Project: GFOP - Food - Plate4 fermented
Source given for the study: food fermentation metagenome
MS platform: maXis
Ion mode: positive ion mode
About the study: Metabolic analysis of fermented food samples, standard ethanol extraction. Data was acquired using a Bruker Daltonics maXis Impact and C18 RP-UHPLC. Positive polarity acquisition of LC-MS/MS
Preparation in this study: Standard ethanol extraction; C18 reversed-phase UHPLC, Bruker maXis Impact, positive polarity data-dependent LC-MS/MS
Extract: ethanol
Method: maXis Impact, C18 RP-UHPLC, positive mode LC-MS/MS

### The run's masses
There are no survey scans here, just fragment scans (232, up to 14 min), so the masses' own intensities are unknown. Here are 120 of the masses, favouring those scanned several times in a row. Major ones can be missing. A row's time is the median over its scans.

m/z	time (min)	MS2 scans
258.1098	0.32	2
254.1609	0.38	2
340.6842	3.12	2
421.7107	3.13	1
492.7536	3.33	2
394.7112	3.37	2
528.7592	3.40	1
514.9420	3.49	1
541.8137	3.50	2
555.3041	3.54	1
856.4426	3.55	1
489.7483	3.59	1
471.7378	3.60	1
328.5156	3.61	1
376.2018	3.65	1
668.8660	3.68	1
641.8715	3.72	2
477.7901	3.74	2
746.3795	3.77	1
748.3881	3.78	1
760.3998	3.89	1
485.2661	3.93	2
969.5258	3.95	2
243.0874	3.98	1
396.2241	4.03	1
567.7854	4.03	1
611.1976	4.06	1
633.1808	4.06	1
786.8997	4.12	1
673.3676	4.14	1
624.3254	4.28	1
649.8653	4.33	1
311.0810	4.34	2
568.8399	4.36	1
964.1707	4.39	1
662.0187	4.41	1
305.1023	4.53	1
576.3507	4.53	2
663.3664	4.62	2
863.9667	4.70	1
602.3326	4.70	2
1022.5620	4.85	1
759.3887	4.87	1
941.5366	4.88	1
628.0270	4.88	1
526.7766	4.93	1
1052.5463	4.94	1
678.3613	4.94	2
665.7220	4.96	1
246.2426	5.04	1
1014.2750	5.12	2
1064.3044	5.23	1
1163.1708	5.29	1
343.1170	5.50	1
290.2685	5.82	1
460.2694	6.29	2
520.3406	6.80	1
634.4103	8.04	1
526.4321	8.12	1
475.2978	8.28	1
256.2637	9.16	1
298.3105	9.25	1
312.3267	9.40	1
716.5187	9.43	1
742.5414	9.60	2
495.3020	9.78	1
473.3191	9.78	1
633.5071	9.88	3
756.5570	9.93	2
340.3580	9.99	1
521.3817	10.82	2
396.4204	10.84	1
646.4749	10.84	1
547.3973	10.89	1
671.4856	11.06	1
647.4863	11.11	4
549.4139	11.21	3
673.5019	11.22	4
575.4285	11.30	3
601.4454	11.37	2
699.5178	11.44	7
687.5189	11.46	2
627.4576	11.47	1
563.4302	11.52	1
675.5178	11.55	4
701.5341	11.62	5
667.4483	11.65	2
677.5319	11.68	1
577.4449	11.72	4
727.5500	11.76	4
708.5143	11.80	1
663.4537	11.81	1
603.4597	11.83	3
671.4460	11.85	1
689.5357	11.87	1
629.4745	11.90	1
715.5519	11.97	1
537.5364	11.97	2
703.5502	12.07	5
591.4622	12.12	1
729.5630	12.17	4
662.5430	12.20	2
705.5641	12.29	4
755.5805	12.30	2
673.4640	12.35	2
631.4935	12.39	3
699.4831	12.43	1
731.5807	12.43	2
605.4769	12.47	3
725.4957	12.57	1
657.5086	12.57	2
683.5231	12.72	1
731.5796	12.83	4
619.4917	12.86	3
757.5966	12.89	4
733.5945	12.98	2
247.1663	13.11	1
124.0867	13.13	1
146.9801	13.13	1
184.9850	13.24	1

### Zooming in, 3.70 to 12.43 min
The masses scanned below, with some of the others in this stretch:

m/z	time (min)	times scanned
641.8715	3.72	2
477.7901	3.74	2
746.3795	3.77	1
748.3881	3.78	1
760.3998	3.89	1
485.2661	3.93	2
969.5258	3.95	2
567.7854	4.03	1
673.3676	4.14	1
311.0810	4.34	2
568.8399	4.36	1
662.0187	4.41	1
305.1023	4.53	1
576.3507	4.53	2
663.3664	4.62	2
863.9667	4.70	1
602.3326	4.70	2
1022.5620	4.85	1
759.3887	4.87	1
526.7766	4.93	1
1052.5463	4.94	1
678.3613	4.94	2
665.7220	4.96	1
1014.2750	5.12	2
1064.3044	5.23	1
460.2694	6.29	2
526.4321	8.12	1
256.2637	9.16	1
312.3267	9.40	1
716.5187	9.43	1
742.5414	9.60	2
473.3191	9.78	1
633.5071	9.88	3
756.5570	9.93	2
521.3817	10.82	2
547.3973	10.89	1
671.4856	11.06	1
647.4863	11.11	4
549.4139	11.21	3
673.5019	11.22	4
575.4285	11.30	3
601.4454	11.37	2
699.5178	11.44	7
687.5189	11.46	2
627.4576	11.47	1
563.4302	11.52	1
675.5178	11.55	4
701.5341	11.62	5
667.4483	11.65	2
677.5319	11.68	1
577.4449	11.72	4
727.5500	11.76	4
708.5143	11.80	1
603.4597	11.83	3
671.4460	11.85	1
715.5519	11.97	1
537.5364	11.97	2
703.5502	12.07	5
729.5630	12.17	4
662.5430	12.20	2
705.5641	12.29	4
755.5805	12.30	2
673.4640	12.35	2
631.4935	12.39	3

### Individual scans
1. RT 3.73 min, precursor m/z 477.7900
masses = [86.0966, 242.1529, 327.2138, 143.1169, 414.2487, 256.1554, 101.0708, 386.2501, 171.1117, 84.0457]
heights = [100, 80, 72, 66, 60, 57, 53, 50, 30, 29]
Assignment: Small ions: 101.0708 C4H9N2O+, 86.0966 C5H12N+.

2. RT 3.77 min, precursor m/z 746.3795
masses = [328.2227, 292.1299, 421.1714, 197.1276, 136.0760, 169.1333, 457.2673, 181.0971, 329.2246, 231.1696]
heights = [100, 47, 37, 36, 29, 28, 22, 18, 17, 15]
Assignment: Small ions: 169.1333 C9H17N2O+, 136.0760 C8H10NO+.

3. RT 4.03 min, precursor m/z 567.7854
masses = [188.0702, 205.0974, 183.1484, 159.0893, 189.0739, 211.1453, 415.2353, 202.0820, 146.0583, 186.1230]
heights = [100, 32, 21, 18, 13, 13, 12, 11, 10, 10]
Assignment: Unassigned.

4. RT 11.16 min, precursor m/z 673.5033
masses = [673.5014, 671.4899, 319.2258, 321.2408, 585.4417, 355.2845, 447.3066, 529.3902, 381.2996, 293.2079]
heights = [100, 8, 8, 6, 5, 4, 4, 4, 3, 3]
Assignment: Ion formula probably C39H70NaO7+. This scan alone may not settle the call. Confidence 0.72.
Assigned peaks: 293.2079: C16H30NaO3+; 319.2258: C20H31O3+; 355.2845: C21H39O4+; 381.2996: C23H41O4+; 447.3066: C25H44NaO5+; 673.5014: C39H70NaO7+ (precursor)

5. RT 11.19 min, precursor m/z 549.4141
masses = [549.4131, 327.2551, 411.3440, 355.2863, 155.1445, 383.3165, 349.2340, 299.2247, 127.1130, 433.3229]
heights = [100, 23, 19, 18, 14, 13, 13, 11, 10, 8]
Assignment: Ion formula C31H58NaO6+; adduct and structure open. This scan alone may not settle the call.

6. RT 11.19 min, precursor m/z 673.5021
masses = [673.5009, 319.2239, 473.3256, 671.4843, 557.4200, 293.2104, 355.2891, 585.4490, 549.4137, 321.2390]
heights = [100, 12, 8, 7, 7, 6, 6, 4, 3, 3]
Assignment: Ion C39H70NaO7+, likely [M+Na]+ of C39H70O7; structure open.

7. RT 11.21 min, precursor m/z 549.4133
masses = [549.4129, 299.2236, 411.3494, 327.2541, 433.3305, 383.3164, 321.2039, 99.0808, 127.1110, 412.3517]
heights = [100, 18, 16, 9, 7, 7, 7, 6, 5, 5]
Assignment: Ion formula C31H58NaO6+; adduct and structure open.

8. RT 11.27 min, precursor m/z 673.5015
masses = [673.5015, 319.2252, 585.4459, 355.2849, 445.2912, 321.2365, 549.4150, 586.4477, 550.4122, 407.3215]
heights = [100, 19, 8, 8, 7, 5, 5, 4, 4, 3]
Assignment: Ion formula probably C39H70NaO7+.
Assigned peaks: 355.2849: C21H39O4+; 445.2912: C25H42NaO5+; 549.4150: C33H57O6+; 585.4459: C35H62NaO5+ (C4H8O2 lost); 673.5015: C39H70NaO7+ (precursor)

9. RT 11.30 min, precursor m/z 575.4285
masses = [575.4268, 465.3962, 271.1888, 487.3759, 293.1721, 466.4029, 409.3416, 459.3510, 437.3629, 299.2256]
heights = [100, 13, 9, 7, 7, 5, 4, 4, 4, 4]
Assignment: Ion formula C33H60NaO6+; adduct and structure open. Confidence 0.98. Likely class: Glycerolipids.
Assigned peaks: 293.1721: C15H26NaO4+; 409.3416: C27H46NaO+; 437.3629: C27H49O4+; 575.4268: C33H60NaO6+ (precursor)

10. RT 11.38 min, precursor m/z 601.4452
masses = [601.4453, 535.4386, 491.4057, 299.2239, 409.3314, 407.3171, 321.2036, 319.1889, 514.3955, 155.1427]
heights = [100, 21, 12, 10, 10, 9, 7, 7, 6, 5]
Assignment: Ion formula C35H62NaO6+; adduct and structure open. This scan alone may not settle the call.

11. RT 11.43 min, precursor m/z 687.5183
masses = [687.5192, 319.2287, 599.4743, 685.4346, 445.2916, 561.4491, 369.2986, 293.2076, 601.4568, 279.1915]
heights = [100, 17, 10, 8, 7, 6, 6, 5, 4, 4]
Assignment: Ion formula probably C40H72NaO7+. This scan alone may not settle the call.

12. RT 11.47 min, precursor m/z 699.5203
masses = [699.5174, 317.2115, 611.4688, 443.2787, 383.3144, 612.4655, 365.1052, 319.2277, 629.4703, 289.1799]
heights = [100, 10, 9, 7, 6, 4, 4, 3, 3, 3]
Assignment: Ion formula probably C41H72NaO7+. Confidence 0.69.
Assigned peaks: 289.1799: C18H25O3+; 317.2115: C20H29O3+; 319.2277: C20H31O3+; 611.4688: C39H63O5+; 699.5174: C41H72NaO7+ (precursor)

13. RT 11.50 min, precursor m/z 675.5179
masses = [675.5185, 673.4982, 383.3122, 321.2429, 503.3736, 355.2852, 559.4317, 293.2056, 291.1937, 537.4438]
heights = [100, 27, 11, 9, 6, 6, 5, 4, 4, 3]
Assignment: Ion formula probably C39H72NaO7+. This scan alone may not settle the call.

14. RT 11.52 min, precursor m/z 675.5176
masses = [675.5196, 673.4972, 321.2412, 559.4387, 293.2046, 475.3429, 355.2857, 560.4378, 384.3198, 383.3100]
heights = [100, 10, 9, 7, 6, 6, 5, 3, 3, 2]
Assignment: Ion formula probably C39H72NaO7+. This scan alone may not settle the call.

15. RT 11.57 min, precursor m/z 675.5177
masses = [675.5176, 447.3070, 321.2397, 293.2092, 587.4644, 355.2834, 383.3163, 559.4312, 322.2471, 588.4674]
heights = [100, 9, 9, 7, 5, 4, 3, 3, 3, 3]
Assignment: Ion formula probably C39H72NaO7+.
Assigned peaks: 321.2397: C18H34NaO3+; 355.2834: C21H39O4+; 383.3163: C23H43O4+; 447.3070: C25H44NaO5+; 559.4312: C33H60NaO5+; 675.5176: C39H72NaO7+ (precursor)

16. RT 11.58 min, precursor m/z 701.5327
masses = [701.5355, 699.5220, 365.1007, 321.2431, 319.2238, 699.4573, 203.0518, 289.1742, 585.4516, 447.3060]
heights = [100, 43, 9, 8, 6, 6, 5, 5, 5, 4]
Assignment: Ion formula probably C41H74NaO7+. This scan alone may not settle the call.

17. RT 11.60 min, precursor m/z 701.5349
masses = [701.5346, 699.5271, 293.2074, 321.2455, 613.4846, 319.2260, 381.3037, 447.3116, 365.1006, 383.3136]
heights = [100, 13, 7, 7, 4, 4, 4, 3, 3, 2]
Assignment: Ion formula probably C41H74NaO7+. This scan alone may not settle the call.

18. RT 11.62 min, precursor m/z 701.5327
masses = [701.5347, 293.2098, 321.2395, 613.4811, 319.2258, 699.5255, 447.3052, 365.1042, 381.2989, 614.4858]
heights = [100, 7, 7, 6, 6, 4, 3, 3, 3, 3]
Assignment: Ion formula probably C41H74NaO7+.
Assigned peaks: 293.2098: C18H29O3+; 319.2258: C20H31O3+; 321.2395: C18H34NaO3+; 447.3052: C25H44NaO5+; 701.5347: C41H74NaO7+ (precursor)

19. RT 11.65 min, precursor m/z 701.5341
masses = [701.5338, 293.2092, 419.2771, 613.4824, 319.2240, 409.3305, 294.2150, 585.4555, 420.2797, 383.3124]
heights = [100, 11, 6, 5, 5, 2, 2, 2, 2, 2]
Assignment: Ion formula probably C41H74NaO7+.
Assigned peaks: 319.2240: C18H32NaO3+; 383.3124: C21H44NaO4+; 409.3305: C25H45O4+; 701.5338: C41H74NaO7+ (precursor)

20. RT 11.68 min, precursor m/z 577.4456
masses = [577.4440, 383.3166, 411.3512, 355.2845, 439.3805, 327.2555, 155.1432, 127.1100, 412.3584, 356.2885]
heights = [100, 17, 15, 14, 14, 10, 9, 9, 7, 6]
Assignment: Ion formula C33H62NaO6+; adduct and structure open. This scan alone may not settle the call.

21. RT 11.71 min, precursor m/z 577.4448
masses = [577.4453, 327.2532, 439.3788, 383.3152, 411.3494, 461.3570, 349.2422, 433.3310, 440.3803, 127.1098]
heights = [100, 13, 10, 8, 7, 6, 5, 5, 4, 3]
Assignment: Ion formula probably C33H62NaO6+.
Assigned peaks: 327.2532: C19H35O4+; 383.3152: C23H43O4+; 439.3788: C27H51O4+; 461.3570: C27H50NaO4+; 577.4453: C33H62NaO6+ (precursor)

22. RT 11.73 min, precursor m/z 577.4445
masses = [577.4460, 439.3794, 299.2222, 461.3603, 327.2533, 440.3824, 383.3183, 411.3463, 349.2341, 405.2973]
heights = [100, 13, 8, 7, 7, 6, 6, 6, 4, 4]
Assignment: Ion formula probably C33H62NaO6+.
Assigned peaks: 299.2222: C17H31O4+; 327.2533: C19H35O4+; 349.2341: C19H34NaO4+; 405.2973: C23H42NaO4+; 411.3463: C25H47O4+; 439.3794: C27H51O4+; 461.3603: C27H50NaO4+; 577.4460: C33H62NaO6+ (precursor)

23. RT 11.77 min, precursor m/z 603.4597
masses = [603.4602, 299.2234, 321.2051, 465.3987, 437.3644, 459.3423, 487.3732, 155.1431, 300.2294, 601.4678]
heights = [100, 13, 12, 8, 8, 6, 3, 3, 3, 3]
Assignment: Ion formula probably C35H64NaO6+.

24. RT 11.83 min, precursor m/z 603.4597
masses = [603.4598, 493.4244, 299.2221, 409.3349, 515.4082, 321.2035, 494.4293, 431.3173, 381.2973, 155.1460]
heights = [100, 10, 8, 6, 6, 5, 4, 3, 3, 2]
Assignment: Ion formula probably C35H64NaO6+.
Assigned peaks: 299.2221: C17H31O4+; 321.2035: C17H30NaO4+; 603.4598: C35H64NaO6+ (precursor)

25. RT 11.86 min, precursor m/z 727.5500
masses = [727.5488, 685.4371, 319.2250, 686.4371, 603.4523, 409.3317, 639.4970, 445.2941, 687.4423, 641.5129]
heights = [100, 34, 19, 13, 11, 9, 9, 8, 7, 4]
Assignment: Ion formula probably C43H76NaO7+.

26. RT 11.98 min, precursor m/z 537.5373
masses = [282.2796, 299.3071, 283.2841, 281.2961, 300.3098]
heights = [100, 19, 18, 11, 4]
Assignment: Tentatively N-[2-(hexadecanoylamino)ethyl]hexadecanamide, CCCCCCCCCCCCCCCC(=O)NCCNC(=O)CCCCCCCCCCCCCCC or a related isomer (C34H68N2O2, [M+H]+). Confidence 0.65. Likely class: Fatty Acyls. This scan alone may not settle the call.
Assigned peaks: 281.2961: C18H37N2+; 282.2796: C18H36NO+

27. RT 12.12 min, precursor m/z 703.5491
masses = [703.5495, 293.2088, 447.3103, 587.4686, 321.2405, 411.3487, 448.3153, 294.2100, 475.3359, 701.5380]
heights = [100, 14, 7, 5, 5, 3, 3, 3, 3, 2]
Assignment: Ion formula probably C41H76NaO7+.
Assigned peaks: 293.2088: C16H30NaO3+; 703.5495: C41H76NaO7+ (precursor)

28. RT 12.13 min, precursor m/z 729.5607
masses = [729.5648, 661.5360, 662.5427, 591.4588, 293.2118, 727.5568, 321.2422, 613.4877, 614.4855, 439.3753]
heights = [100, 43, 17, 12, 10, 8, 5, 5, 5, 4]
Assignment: Ion formula probably C43H78NaO7+.
Assigned peaks: 293.2118: C18H29O3+; 321.2422: C20H33O3+; 614.4855: C37H67NaO5+•; 729.5648: C43H78NaO7+ (precursor)

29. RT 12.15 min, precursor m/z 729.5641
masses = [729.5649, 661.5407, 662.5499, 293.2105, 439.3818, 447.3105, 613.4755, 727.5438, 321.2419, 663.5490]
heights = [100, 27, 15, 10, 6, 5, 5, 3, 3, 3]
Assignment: Ion formula probably C43H78NaO7+.
Assigned peaks: 293.2105: C18H29O3+; 321.2419: C20H33O3+; 447.3105: C27H43O5+; 661.5407: C41H73O6+ (C2H5NaO lost); 662.5499: C41H74O6+•; 663.5490: C39H76NaO6+ (C4H2O lost); 729.5649: C43H78NaO7+ (precursor)

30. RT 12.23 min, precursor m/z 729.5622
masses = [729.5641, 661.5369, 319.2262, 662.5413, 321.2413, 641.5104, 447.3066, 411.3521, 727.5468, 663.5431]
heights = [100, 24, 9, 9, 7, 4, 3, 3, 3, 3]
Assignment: Ion formula probably C43H78NaO7+.
Assigned peaks: 319.2262: C20H31O3+; 321.2413: C20H33O3+; 447.3066: C25H44NaO5+; 729.5641: C43H78NaO7+ (precursor)

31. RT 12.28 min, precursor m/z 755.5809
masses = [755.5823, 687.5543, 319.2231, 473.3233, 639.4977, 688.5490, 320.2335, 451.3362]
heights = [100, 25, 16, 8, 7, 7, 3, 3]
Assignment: Ion formula probably C45H80NaO7+.
Assigned peaks: 319.2231: C18H32NaO3+; 320.2335: C20H32O3+•; 451.3362: C25H48NaO5+; 639.4977: C39H68NaO5+; 755.5823: C45H80NaO7+ (precursor)

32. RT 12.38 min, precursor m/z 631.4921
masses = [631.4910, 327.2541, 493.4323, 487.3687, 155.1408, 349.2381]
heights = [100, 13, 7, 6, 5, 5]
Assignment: Ion formula probably C37H68NaO6+.
Assigned peaks: 327.2541: C19H35O4+; 349.2381: C21H33O4+; 631.4910: C37H68NaO6+ (precursor)

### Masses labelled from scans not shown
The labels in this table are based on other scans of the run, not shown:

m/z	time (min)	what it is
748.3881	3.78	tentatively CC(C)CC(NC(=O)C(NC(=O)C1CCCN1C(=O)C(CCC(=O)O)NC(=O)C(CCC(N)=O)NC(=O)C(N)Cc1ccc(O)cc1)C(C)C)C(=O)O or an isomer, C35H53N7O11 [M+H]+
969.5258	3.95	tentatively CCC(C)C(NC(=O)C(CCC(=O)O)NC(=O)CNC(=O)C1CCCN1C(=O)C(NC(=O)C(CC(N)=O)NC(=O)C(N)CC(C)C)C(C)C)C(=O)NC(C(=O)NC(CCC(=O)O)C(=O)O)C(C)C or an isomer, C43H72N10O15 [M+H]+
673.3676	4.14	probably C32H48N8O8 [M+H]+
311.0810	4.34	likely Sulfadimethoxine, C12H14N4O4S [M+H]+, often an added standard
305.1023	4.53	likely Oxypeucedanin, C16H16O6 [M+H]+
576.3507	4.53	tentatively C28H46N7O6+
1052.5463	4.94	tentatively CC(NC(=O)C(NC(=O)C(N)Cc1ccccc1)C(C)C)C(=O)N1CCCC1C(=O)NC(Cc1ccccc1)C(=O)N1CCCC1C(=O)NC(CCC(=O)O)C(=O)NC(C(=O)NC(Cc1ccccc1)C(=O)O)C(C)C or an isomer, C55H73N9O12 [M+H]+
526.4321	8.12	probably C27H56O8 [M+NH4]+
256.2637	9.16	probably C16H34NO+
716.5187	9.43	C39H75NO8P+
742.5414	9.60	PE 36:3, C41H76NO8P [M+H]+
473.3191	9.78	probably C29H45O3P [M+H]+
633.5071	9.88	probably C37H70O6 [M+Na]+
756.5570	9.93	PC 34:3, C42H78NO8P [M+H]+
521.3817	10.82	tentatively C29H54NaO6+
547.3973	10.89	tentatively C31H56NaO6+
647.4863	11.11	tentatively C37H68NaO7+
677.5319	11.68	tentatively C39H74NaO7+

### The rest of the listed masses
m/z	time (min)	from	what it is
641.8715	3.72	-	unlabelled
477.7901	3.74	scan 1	unlabelled
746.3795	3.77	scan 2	unlabelled
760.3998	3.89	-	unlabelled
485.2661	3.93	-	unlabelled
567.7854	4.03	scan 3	unlabelled
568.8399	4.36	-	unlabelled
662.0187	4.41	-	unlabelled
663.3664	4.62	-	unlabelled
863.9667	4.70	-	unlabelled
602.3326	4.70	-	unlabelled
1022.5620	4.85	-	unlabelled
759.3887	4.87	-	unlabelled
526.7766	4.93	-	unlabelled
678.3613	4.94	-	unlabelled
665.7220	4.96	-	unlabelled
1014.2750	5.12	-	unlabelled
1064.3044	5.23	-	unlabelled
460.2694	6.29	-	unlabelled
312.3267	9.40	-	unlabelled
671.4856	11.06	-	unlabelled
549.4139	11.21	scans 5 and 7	probably C31H58NaO6+
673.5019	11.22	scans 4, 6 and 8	probably C39H70O7 [M+Na]+
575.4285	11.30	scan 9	C33H60NaO6+
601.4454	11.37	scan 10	probably C35H62NaO6+
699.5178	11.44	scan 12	tentatively C41H72NaO7+
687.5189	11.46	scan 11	tentatively C40H72NaO7+
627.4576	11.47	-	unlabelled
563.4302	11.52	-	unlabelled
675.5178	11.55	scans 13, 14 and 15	tentatively C39H72NaO7+
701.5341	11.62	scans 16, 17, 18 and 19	tentatively C41H74NaO7+
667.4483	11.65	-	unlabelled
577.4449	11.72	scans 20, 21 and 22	probably C33H62NaO6+
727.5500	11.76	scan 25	tentatively C43H76NaO7+
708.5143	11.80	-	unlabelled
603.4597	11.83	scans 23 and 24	tentatively C35H64NaO6+
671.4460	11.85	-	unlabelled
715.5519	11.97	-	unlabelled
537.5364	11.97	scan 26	tentatively N-[2-(hexadecanoylamino)ethyl]hexadecanamide or an isomer, C34H68N2O2 [M+H]+, usually a lab contaminant
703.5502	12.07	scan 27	tentatively C41H76NaO7+
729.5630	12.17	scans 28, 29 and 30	tentatively C43H78NaO7+
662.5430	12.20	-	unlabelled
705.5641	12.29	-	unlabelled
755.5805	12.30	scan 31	tentatively C45H80NaO7+
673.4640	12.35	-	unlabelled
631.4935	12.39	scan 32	tentatively C37H68NaO6+